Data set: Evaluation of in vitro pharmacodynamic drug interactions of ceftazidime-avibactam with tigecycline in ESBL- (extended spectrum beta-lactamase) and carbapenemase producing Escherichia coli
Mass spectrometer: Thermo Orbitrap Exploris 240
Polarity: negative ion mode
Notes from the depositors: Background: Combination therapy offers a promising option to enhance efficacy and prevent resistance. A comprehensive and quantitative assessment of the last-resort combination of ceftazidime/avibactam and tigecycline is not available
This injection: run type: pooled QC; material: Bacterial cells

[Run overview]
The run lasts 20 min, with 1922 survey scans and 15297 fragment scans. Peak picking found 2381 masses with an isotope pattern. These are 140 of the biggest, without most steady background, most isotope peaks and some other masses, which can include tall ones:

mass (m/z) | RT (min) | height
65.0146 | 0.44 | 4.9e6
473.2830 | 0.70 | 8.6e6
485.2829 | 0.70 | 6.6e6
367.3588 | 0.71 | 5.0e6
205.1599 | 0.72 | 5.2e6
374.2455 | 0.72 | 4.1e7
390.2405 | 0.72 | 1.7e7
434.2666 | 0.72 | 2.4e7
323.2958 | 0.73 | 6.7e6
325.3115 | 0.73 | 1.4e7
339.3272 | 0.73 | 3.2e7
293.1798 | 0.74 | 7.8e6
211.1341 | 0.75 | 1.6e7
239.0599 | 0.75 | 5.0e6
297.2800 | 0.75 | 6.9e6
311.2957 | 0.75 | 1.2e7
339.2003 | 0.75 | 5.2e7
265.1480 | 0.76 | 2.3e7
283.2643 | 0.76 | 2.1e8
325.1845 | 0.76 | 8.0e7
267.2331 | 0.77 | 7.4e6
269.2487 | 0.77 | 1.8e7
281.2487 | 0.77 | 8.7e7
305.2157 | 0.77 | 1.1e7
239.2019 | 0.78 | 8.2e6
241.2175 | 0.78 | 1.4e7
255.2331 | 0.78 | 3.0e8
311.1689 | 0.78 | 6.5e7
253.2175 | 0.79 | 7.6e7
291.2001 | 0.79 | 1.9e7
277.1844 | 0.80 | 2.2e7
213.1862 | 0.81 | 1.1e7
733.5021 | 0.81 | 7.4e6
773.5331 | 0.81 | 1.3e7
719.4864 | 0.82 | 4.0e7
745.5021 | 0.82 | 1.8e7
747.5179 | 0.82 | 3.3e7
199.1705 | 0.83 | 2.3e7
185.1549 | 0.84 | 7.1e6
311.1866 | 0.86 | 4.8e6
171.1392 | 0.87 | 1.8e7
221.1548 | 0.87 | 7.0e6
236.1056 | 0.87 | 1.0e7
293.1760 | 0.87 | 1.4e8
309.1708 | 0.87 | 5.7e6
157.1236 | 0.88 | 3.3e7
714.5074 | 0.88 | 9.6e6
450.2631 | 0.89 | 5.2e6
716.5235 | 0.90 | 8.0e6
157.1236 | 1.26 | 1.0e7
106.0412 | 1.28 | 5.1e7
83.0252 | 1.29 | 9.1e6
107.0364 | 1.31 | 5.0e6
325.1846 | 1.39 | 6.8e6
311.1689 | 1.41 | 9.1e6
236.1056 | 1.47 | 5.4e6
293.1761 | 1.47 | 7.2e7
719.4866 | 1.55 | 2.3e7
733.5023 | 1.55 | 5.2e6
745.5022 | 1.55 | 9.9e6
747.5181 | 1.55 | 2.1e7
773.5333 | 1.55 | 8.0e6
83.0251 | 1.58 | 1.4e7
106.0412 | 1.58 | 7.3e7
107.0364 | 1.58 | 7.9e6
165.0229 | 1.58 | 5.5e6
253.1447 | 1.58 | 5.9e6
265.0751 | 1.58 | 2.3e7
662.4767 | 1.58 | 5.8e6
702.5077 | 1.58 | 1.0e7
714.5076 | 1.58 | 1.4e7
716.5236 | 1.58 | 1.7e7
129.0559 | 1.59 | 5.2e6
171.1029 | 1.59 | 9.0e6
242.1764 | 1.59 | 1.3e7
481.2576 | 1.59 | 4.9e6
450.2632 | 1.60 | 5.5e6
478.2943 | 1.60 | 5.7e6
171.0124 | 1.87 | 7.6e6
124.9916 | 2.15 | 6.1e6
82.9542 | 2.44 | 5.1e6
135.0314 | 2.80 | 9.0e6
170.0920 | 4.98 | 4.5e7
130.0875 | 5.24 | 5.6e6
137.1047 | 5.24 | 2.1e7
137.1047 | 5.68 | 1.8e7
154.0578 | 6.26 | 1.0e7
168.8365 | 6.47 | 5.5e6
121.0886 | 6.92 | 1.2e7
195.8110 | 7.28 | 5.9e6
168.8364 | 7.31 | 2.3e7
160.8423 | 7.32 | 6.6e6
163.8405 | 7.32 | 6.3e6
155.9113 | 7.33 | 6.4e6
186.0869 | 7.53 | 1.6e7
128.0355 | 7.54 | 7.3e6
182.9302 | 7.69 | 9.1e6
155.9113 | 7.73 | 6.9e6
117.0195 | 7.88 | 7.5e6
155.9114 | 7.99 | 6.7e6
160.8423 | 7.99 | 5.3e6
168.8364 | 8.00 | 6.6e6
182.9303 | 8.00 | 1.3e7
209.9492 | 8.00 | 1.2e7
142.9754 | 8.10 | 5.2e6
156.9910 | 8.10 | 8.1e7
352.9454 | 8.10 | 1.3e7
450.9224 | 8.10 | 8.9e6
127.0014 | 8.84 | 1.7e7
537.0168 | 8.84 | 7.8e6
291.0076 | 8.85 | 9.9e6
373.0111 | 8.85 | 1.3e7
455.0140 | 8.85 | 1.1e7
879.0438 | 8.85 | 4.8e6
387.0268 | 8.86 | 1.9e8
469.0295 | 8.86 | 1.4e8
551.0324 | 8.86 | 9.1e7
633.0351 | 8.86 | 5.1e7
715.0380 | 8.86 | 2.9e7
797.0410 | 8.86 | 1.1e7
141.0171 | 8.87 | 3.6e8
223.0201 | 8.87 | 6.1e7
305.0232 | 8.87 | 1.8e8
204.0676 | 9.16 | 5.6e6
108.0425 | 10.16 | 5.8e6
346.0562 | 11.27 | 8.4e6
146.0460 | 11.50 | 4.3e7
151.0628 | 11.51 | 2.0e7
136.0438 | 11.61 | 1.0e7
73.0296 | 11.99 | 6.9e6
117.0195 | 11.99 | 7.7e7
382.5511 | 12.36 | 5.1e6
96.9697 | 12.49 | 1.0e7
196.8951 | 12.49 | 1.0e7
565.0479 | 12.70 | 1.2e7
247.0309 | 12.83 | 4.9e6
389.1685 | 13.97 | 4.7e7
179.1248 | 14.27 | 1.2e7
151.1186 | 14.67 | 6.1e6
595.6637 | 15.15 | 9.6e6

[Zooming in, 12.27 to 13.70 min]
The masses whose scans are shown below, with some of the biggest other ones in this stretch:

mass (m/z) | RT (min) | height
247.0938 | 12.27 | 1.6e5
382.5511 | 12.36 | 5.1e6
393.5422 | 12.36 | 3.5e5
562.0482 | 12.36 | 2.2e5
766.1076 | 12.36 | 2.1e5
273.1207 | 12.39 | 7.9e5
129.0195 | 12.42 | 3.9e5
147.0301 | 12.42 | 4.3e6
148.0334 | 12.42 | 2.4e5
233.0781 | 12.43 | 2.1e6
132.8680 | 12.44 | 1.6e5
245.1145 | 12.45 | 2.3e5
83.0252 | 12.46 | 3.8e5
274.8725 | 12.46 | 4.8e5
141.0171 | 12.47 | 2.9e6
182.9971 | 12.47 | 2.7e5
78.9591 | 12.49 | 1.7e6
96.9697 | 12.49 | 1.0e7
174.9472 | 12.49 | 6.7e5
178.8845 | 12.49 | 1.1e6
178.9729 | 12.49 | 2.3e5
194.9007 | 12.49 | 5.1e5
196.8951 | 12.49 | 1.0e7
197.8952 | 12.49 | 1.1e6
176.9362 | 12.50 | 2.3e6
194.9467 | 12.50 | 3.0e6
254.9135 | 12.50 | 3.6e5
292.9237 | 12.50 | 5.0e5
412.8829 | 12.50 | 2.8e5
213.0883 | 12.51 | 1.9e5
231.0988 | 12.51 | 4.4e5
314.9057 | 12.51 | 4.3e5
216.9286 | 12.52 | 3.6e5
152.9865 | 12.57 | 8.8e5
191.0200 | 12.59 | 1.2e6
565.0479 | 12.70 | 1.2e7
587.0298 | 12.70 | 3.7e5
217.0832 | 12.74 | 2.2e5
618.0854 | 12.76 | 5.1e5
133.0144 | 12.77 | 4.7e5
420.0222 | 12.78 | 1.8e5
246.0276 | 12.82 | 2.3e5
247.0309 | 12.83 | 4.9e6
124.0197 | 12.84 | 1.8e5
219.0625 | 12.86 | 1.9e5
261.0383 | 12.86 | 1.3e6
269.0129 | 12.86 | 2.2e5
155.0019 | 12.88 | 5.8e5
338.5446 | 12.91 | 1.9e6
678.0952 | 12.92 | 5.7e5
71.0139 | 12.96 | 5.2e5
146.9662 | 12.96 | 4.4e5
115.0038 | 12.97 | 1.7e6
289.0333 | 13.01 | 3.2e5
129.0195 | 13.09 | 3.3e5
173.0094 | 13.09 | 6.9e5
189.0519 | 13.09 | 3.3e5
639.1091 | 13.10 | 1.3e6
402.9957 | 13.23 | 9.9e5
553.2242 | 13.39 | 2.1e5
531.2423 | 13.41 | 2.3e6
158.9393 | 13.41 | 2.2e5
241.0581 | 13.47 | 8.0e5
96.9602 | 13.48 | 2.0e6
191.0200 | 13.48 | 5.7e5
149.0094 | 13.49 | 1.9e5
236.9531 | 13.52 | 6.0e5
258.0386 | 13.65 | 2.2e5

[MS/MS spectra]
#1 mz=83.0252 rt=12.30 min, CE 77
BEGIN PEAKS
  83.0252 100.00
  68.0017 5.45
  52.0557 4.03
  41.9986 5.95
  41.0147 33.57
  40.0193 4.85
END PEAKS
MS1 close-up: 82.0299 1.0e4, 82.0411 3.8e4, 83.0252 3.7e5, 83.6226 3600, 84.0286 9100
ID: Ion C3H3N2O-, likely [M-H]- of C3H4N2O; structure open.
Candidates for C3H4N2O [M-H]-, with the chance of each: N-cyanoacetamide, CC(=O)NC#N (0.31) | something else (0.69)
Peaks: 83.0252 C3H3N2O- (precursor) | 68.0017 C2N2O-• | 41.9986 CNO- (loss of C2H3N) | 40.0193 C2H2N- (loss of HNCO)

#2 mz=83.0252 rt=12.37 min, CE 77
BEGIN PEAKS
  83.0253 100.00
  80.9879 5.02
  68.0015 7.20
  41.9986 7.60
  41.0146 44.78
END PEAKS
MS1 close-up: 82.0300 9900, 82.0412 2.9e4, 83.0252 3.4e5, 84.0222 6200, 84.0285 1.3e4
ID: Ion C3H3N2O-, likely [M-H]- of C3H4N2O; structure open.
Candidates for C3H4N2O [M-H]-, with the chance of each: N-cyanoacetamide, CC(=O)NC#N (0.37) | something else (0.63)
Peaks: 83.0253 C3H3N2O- (precursor) | 68.0015 C2N2O-• | 41.9986 CNO- (loss of C2H3N)

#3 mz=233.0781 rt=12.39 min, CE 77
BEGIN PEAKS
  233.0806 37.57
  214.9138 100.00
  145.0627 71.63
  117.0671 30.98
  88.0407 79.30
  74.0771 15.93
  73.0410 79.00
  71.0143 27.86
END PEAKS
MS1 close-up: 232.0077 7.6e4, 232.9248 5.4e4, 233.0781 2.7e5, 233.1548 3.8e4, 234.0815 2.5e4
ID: Ion C8H13N2O6-, likely [M-H]- of C8H14N2O6; structure open. Likely class: Carboxylic acids and derivatives.
Candidates for C8H14N2O6 [M-H]-, with the chance of each: Thr-Asp, CC(O)C(N)C(=O)NC(CC(=O)O)C(=O)O (0.48) | something else (0.52)
Peaks: 233.0806 C8H13N2O6- (precursor) | 145.0627 C5H9N2O3- (loss of C3H4O3) | 117.0671 C4H9N2O2- (loss of C4H4O4) | 88.0407 C3H6NO2- (loss of C5H7NO4) | 73.0410 C2H5N2O- (loss of C6H8O5) | 71.0143 C3H3O2- (loss of C5H10N2O4)

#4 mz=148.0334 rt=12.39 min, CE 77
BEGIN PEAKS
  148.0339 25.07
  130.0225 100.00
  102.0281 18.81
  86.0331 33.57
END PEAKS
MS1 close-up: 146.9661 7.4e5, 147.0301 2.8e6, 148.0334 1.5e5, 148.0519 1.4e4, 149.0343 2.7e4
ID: Composition C5H7O5-; not identified further. The selected precursor is its M+1 isotope peak.

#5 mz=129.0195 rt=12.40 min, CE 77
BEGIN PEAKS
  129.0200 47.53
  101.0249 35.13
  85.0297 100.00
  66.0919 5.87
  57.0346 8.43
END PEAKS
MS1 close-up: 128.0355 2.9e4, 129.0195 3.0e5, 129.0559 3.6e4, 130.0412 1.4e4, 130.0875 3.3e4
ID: Ion C5H5O4-, likely [M-H]- of C5H6O4; structure open.
Candidates for C5H6O4 [M-H]-, with the chance of each: Citraconic acid, CC(=CC(=O)O)C(=O)O (0.42) | 2-methyl-3,4-dioxobutanoic acid, CC(C(=O)O)C(=O)C=O (0.07) | O=C1CCC(C(=O)O)O1 (0.04) | 2,5-dioxopentanoic acid, O=CCCC(=O)C(=O)O (0.04) | something else (0.43)
Peaks: 129.0200 C5H5O4- (precursor) | 101.0249 C4H5O3- (loss of CO) | 85.0297 C4H5O2- (loss of CO2) | 57.0346 C3H5O- (loss of C2O3)

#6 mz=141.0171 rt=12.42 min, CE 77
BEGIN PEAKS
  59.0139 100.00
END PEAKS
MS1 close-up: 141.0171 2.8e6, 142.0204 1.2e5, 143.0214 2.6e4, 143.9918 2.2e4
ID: Ion formula probably C4H6NaO4-. This ion alone may not settle the call.
Peaks: 59.0139 C2H3O2- (loss of C2H3NaO2)

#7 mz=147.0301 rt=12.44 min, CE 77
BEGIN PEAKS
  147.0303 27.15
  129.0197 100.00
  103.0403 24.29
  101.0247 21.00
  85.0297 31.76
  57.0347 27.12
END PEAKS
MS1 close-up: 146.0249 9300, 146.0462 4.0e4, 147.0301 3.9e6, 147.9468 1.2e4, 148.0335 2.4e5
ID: C5H8O5, seen as [M-H]-. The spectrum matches 2-Hydroxyglutaric acid, O=C(O)CCC(O)C(=O)O (MSI level 2). Alternative with the same formula: 3-Hydroxyglutaric acid (O=C(O)CC(O)CC(=O)O).
Peaks: 147.0303 C5H7O5- (precursor) | 129.0197 C5H5O4- (loss of H2O) | 103.0403 C4H7O3- (loss of CO2) | 101.0247 C4H5O3- (loss of CH2O2) | 85.0297 C4H5O2- (loss of CH2O3) | 57.0347 C3H5O- (loss of C2H2O4)

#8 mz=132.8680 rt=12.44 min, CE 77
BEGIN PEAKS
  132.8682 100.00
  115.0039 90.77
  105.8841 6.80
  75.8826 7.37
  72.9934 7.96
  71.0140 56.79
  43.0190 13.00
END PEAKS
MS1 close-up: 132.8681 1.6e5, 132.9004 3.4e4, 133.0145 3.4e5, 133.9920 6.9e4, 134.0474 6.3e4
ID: No annotation. The spectrum may be mixed.

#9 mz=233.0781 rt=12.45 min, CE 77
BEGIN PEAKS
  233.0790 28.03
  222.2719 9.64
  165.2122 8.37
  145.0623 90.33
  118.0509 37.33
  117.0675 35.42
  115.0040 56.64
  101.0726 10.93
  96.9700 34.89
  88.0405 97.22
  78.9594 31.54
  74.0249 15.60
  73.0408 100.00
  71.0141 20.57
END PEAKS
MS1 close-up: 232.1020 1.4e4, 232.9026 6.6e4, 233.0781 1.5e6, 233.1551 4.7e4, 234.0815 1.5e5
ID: Composition C8H13N2O6-; not identified further. Likely class: Carboxylic acids and derivatives.
Peaks: 233.0790 C8H13N2O6- (precursor) | 145.0623 C5H9N2O3- (loss of C3H4O3) | 118.0509 C4H8NO3- (loss of C4H5NO3) | 117.0675 C4H9N2O2- (loss of C4H4O4) | 115.0040 C4H3O4- (loss of C4H10N2O2) | 101.0726 C4H9N2O- (loss of C4H4O5) | 88.0405 C3H6NO2- (loss of C5H7NO4) | 74.0249 C2H4NO2- (loss of C6H9NO4) | 73.0408 C2H5N2O- (loss of C6H8O5) | 71.0141 C3H3O2- (loss of C5H10N2O4)

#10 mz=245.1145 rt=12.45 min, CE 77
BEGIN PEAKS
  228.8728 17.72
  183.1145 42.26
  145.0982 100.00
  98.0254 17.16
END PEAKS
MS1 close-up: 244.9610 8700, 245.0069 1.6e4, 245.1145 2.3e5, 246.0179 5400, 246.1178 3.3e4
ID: Ion C10H17N2O5-, likely [M-H]- of C10H18N2O5; structure open. Likely class: Carboxylic acids and derivatives.
Candidates for C10H18N2O5 [M-H]-, with the chance of each: 6-amino-2-(3-carboxypropanoylamino)hexanoic acid, NCCCCC(NC(=O)CCC(=O)O)C(=O)O (0.35) | something else (0.65)
Peaks: 183.1145 C9H15N2O2- (loss of CH2O3) | 145.0982 C6H13N2O2- (loss of C4H4O3) | 98.0254 C4H4NO2- (loss of C6H13NO3)

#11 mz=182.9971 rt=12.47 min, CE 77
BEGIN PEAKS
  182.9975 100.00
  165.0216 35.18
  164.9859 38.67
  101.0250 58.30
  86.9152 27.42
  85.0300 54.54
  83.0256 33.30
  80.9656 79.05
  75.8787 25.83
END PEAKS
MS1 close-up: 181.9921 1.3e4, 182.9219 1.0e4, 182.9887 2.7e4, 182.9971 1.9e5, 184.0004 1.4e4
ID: Composition C4H7O6S-; not identified further.
Peaks: 182.9975 C4H7O6S- (precursor) | 164.9859 C4H5O5S- (loss of H2O) | 101.0250 C4H5O3- (loss of H2O3S) | 85.0300 C4H5O2- (loss of H2O4S) | 80.9656 HO3S- (loss of C4H6O3)

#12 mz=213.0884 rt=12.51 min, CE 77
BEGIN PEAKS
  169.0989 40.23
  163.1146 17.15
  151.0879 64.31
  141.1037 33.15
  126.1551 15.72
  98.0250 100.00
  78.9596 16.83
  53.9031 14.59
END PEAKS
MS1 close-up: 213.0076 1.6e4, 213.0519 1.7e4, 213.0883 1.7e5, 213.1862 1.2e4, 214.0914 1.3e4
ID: Ion C9H13N2O4-, likely [M-H]- of C9H14N2O4; structure open. Likely class: Carboxylic acids and derivatives.
Candidates for C9H14N2O4 [M-H]-, with the chance of each: 5-amino-2-(2,5-dioxopyrrolidin-1-yl)pentanoic acid, NCCCC(C(=O)O)N1C(=O)CCC1=O (0.29) | 4-oxo-4-[(2-oxopiperidin-3-yl)amino]butanoic acid, O=C(O)CCC(=O)NC1CCCNC1=O (0.16) | 5-amino-2-[[(E)-4-oxobut-2-enoyl]amino]pentanoic acid, NCCCC(NC(=O)C=CC=O)C(=O)O (0.05) | something else (0.50)
Peaks: 169.0989 C8H13N2O2- (loss of CO2) | 151.0879 C8H11N2O- (loss of CH2O3) | 141.1037 C7H13N2O- (loss of C2O3) | 98.0250 C4H4NO2- (loss of C5H9NO2)

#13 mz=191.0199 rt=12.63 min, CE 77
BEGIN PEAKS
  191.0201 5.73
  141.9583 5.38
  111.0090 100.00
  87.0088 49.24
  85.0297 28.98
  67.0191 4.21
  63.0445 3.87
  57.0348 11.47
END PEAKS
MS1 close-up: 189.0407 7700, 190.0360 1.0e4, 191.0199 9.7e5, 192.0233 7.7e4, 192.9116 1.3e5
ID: [M-H]-, C6H8O7, O=C(O)CC(O)(CC(=O)O)C(=O)O, Citric acid [level 2].
Peaks: 191.0201 C6H7O7- (precursor) | 111.0090 C5H3O3- (loss of CH4O4) | 87.0088 C3H3O3- (loss of C3H4O4) | 85.0297 C4H5O2- (loss of C2H2O5) | 67.0191 C4H3O- (loss of C2H4O6) | 57.0348 C3H5O- (loss of C3H2O6)

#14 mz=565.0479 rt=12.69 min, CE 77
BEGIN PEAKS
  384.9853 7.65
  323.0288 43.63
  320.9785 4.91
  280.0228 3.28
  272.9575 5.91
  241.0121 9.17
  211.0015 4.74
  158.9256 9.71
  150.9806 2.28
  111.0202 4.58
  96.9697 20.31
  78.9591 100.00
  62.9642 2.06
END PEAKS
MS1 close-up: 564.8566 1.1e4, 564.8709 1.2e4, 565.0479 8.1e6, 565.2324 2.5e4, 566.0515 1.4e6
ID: Neutral formula C15H24N2O17P2 ([M-H]-); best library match Uridine diphosphate glucose, SMILES O=c1ccn(C2OC(COP(=O)(O)OP(=O)(O)OC3OC(CO)C(O)C(O)C3O)C(O)C2O)c(=O)[nH]1. Isomers are not excluded.
Peaks: 384.9853 C9H11N2O11P2- (loss of C6H12O6) | 323.0288 C9H12N2O9P- | 320.9785 C6H11O11P2- | 280.0228 C8H11NO8P- | 272.9575 C5H7O9P2- | 241.0121 C6H10O8P- | 211.0015 C5H8O7P- | 150.9806 C3H4O5P- | 111.0202 C4H3N2O2- | 96.9697 H2O4P- | 78.9591 O3P-

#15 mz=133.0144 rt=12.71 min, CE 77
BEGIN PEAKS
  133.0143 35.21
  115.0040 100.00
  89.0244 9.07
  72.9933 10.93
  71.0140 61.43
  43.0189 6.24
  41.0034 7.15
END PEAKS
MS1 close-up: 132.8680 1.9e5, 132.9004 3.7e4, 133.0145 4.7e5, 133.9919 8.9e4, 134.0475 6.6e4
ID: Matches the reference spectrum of Malic acid. Formula C4H6O5, ion [M-H]-, structure O=C(O)CC(O)C(=O)O. Compound class: Organic acids and derivatives / Hydroxy acids and derivatives.
Peaks: 133.0143 C4H5O5- (precursor) | 115.0040 C4H3O4- (loss of H2O) | 89.0244 C3H5O3- (loss of CO2) | 72.9933 C2HO3- (loss of C2H4O2) | 71.0140 C3H3O2- (loss of CH2O3) | 43.0189 C2H3O- (loss of C2H2O4) | 41.0034 C2HO- (loss of C2H4O4)

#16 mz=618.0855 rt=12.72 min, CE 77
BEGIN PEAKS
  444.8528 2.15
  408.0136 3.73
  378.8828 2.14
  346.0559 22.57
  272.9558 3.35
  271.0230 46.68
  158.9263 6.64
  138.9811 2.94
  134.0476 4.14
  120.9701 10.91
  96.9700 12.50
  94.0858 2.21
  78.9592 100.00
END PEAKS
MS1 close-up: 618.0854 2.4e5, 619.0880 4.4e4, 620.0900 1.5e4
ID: Composition C17H26N5O16P2-; not identified further.
Peaks: 271.0230 C7H12O9P- | 134.0476 C5H4N5- | 120.9701 C2H2O4P- | 96.9700 H2O4P- | 78.9592 O3P-

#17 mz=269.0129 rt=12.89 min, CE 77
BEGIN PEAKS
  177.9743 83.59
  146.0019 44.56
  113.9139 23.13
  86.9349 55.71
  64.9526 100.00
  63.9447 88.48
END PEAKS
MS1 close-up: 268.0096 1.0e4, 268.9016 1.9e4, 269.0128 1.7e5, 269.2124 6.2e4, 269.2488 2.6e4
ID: Likely inorganic or metal-containing ion.

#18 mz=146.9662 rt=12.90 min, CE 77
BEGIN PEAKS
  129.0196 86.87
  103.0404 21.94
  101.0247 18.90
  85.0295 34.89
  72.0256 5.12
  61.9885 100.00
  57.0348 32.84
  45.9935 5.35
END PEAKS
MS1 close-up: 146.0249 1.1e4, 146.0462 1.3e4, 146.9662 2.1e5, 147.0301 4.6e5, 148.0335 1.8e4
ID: No confident match or formula. The spectrum may be mixed.

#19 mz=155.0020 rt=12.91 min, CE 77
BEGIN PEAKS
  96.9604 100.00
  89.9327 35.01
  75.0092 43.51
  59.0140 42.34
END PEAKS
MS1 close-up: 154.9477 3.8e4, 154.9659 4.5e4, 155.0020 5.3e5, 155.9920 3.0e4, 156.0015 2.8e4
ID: Ion C3H7O5S-, likely [M-H]- of C3H8O5S; structure open. Likely class: Organic sulfuric acids and derivatives.
Peaks: 96.9604 HO4S- (loss of C3H6O) | 75.0092 C2H3O3- (loss of CH4O2S) | 59.0140 C2H3O2- (loss of CH4O3S)

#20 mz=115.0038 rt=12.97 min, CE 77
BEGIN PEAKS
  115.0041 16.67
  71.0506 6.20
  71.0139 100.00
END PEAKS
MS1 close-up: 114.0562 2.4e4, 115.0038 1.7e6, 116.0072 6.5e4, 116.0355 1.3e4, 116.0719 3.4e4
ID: Composition C4H3O4-; not identified further. May be an in-source fragment.
Peaks: 115.0041 C4H3O4- (precursor) | 71.0139 C3H3O2- (loss of CO2)

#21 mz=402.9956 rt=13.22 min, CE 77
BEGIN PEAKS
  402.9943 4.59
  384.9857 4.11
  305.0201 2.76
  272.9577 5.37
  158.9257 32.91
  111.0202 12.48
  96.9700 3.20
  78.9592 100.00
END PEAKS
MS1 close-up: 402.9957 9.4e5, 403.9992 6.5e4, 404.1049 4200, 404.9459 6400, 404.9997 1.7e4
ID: Uridine 5'-diphosphate, C9H14N2O12P2, [M-H]-, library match (level 2). SMILES O=c1ccn(C2OC(COP(=O)(O)OP(=O)(O)O)C(O)C2O)c(=O)[nH]1.
Peaks: 402.9943 C9H13N2O12P2- (precursor) | 272.9577 C5H7O9P2- (loss of C4H6N2O3) | 111.0202 C4H3N2O2- from *n1ccc(=O)[nH]c1=O | 96.9700 H2O4P- dihydrogen phosphate | 78.9592 O3P- metaphosphate

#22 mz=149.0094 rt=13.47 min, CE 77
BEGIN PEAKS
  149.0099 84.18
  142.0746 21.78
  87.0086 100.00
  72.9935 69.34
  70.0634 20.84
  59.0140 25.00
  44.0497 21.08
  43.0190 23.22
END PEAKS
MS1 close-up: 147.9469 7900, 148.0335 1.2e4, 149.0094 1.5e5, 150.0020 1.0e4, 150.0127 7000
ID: Composition C4H5O6-; not identified further. Likely class: Organooxygen compounds.
Peaks: 149.0099 C4H5O6- (precursor) | 87.0086 C3H3O3- (loss of CH2O3) | 72.9935 C2HO3- (loss of C2H4O3) | 59.0140 C2H3O2- (loss of C2H2O4) | 43.0190 C2H3O- (loss of C2H2O5)

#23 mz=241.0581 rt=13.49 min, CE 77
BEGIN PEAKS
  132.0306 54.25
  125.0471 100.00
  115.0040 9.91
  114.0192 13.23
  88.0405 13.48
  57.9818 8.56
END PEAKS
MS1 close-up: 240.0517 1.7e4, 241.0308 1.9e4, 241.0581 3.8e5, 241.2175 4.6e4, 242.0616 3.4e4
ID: Ion C8H9N4O5-, likely [M-H]- of C8H10N4O5; structure open. Likely class: Carboxylic acids and derivatives.
Candidates for C8H10N4O5 [M-H]-, with the chance of each: 2-[[2-(1,2,4-triazol-1-yl)acetyl]amino]butanedioic acid, O=C(O)CC(NC(=O)Cn1cncn1)C(=O)O (0.38) | 2-[[2-(triazol-1-yl)acetyl]amino]butanedioic acid, O=C(O)CC(NC(=O)Cn1ccnn1)C(=O)O (0.04) | something else (0.58)
Peaks: 132.0306 C4H6NO4- (loss of C4H3N3O) | 125.0471 C4H5N4O- (loss of C4H4O4) | 115.0040 C4H3O4- (loss of C4H6N4O) | 114.0192 C4H4NO3- (loss of C4H5N3O2) | 88.0405 C3H6NO2- (loss of C5H3N3O3)

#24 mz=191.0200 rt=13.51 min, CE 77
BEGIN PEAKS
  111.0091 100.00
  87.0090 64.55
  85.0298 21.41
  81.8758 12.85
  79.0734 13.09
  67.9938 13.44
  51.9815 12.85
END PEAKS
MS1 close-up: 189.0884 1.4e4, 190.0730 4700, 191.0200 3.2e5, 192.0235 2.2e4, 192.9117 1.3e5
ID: [M-H]- of C6H8O7; probably Citric acid, O=C(O)CC(O)(CC(=O)O)C(=O)O or a near isomer. Likely class: Carboxylic acids and derivatives.
Candidates for C6H8O7 [M-H]-, with the chance of each: Citric acid, O=C(O)CC(O)(CC(=O)O)C(=O)O (0.43) | something else (0.57)
Peaks: 111.0091 C5H3O3- (loss of CH4O4) | 87.0090 C3H3O3- (loss of C3H4O4) | 85.0298 C4H5O2- (loss of C2H2O5)

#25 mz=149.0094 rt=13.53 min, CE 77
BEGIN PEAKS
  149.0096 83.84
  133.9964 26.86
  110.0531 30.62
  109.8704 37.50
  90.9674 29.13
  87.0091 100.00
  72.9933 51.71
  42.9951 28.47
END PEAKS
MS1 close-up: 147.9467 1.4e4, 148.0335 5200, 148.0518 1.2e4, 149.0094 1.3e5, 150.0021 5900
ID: [M-H]- of C4H6O6; best candidate, uncertain: Tartaric acid, O=C(O)C(O)C(O)C(=O)O.

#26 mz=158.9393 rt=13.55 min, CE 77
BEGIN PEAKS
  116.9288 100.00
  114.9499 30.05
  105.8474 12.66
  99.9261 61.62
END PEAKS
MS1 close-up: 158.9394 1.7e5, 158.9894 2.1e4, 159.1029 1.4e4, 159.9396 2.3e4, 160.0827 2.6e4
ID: Likely metal adduct ion.

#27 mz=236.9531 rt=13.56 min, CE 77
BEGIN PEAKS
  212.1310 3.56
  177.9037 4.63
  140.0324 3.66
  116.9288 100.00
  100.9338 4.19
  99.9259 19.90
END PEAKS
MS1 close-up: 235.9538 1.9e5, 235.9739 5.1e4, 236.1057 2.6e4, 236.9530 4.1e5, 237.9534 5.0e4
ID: Likely inorganic or metal-containing ion. A better scan would help confirm this.

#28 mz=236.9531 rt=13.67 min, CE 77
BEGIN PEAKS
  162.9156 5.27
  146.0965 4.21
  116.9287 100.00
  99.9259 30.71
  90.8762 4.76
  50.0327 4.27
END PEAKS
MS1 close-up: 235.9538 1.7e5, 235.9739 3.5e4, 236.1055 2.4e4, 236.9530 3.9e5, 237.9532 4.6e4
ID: Likely metal adduct ion.

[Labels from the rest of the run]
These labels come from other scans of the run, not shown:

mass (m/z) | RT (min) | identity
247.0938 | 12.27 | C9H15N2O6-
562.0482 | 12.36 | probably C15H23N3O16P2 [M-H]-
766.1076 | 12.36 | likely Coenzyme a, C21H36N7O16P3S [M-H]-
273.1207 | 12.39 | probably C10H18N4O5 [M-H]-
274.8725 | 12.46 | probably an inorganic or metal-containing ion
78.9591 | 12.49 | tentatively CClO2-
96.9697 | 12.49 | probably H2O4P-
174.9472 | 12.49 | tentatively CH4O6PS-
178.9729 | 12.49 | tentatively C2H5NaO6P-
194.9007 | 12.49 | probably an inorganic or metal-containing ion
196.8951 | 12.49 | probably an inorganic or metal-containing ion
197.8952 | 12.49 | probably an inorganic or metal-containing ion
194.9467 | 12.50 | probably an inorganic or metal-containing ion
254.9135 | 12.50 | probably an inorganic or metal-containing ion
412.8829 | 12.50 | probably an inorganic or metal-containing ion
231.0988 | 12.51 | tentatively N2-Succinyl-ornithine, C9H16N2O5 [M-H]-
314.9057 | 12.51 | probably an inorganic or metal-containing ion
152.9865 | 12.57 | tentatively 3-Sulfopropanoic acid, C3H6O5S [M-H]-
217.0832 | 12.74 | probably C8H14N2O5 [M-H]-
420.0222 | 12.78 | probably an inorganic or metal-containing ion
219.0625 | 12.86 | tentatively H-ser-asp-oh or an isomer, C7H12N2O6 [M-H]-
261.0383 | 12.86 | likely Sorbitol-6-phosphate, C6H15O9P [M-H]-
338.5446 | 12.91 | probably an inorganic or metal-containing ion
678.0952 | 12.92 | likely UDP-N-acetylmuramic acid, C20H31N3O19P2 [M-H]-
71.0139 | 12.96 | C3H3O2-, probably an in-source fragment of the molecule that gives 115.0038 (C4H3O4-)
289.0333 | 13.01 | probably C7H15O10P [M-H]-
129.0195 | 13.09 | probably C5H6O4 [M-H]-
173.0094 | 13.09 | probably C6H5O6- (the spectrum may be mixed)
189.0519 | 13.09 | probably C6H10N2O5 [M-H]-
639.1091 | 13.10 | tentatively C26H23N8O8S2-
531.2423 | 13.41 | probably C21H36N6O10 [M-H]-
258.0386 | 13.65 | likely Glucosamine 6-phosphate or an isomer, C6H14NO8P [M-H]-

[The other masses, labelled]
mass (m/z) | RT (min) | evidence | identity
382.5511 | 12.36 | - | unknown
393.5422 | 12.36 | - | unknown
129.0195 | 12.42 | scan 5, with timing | probably [M-H-H2O]- of the molecule that gives 147.0301 (putatively 2-Hydroxyglutaric acid or an isomer)
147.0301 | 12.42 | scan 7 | putatively 2-Hydroxyglutaric acid or an isomer, C5H8O5 [M-H]-
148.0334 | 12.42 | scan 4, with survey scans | probably an isotope peak of 147.0301
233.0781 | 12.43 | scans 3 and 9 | probably C8H14N2O6 [M-H]-
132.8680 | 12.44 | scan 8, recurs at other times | unknown (perhaps background, or a peak's tail)
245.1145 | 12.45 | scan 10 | probably C10H18N2O5 [M-H]-
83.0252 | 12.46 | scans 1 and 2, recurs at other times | probably C3H4N2O [M-H]- (perhaps background, or a peak's tail)
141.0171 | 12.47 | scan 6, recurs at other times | tentatively C4H6NaO4- (perhaps background, or a peak's tail)
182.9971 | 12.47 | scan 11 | C4H7O6S-
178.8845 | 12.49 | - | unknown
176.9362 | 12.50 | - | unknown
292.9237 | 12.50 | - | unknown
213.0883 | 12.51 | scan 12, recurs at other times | probably C9H14N2O4 [M-H]- (perhaps background, or a peak's tail)
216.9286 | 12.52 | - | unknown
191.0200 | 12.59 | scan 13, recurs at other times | putatively Citric acid, C6H8O7 [M-H]- (perhaps background, or a peak's tail)
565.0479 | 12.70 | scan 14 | putatively Uridine diphosphate glucose or an isomer, C15H24N2O17P2 [M-H]-
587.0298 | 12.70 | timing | probably [M+Na-2H]- of the molecule that gives 565.0479 (putatively Uridine diphosphate glucose or an isomer)
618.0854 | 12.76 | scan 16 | C17H26N5O16P2-
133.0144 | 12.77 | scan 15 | putatively Malic acid, C4H6O5 [M-H]-
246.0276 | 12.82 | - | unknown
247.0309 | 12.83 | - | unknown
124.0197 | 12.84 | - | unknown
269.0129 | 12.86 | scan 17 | probably an inorganic or metal-containing ion
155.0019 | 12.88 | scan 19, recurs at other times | probably C3H8O5S [M-H]- (perhaps background, or a peak's tail)
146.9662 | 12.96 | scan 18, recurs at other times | unknown (perhaps background, or a peak's tail)
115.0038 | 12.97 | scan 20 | C4H3O4-
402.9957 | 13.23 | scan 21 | putatively Uridine 5'-diphosphate, C9H14N2O12P2 [M-H]-
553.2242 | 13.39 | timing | probably [M+Na-2H]- of the molecule that gives 531.2423 (C21H36N6O10)
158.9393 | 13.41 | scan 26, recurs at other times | probably a metal adduct ion (perhaps background, or a peak's tail)
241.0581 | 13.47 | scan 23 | probably C8H10N4O5 [M-H]-
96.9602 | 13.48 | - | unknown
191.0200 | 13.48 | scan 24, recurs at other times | likely Citric acid or an isomer, C6H8O7 [M-H]- (perhaps background, or a peak's tail)
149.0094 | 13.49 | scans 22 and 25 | tentatively Tartaric acid, C4H6O6 [M-H]-
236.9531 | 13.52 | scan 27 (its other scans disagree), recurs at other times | probably an inorganic or metal-containing ion (perhaps background, or a peak's tail)

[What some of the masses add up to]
- At 12.42 min, 2 masses probably come from one molecule, putatively 2-Hydroxyglutaric acid or an isomer (C5H8O5): 147.0301 [M-H]- and 129.0195 [M-H-H2O]-.
- At 12.70 min, 2 masses probably come from one molecule, putatively Uridine diphosphate glucose or an isomer (C15H24N2O17P2): 565.0479 [M-H]- and 587.0298 [M+Na-2H]-.
- At 13.41 min, 2 masses probably come from one molecule, C21H36N6O10: 531.2423 [M-H]- and 553.2242 [M+Na-2H]-.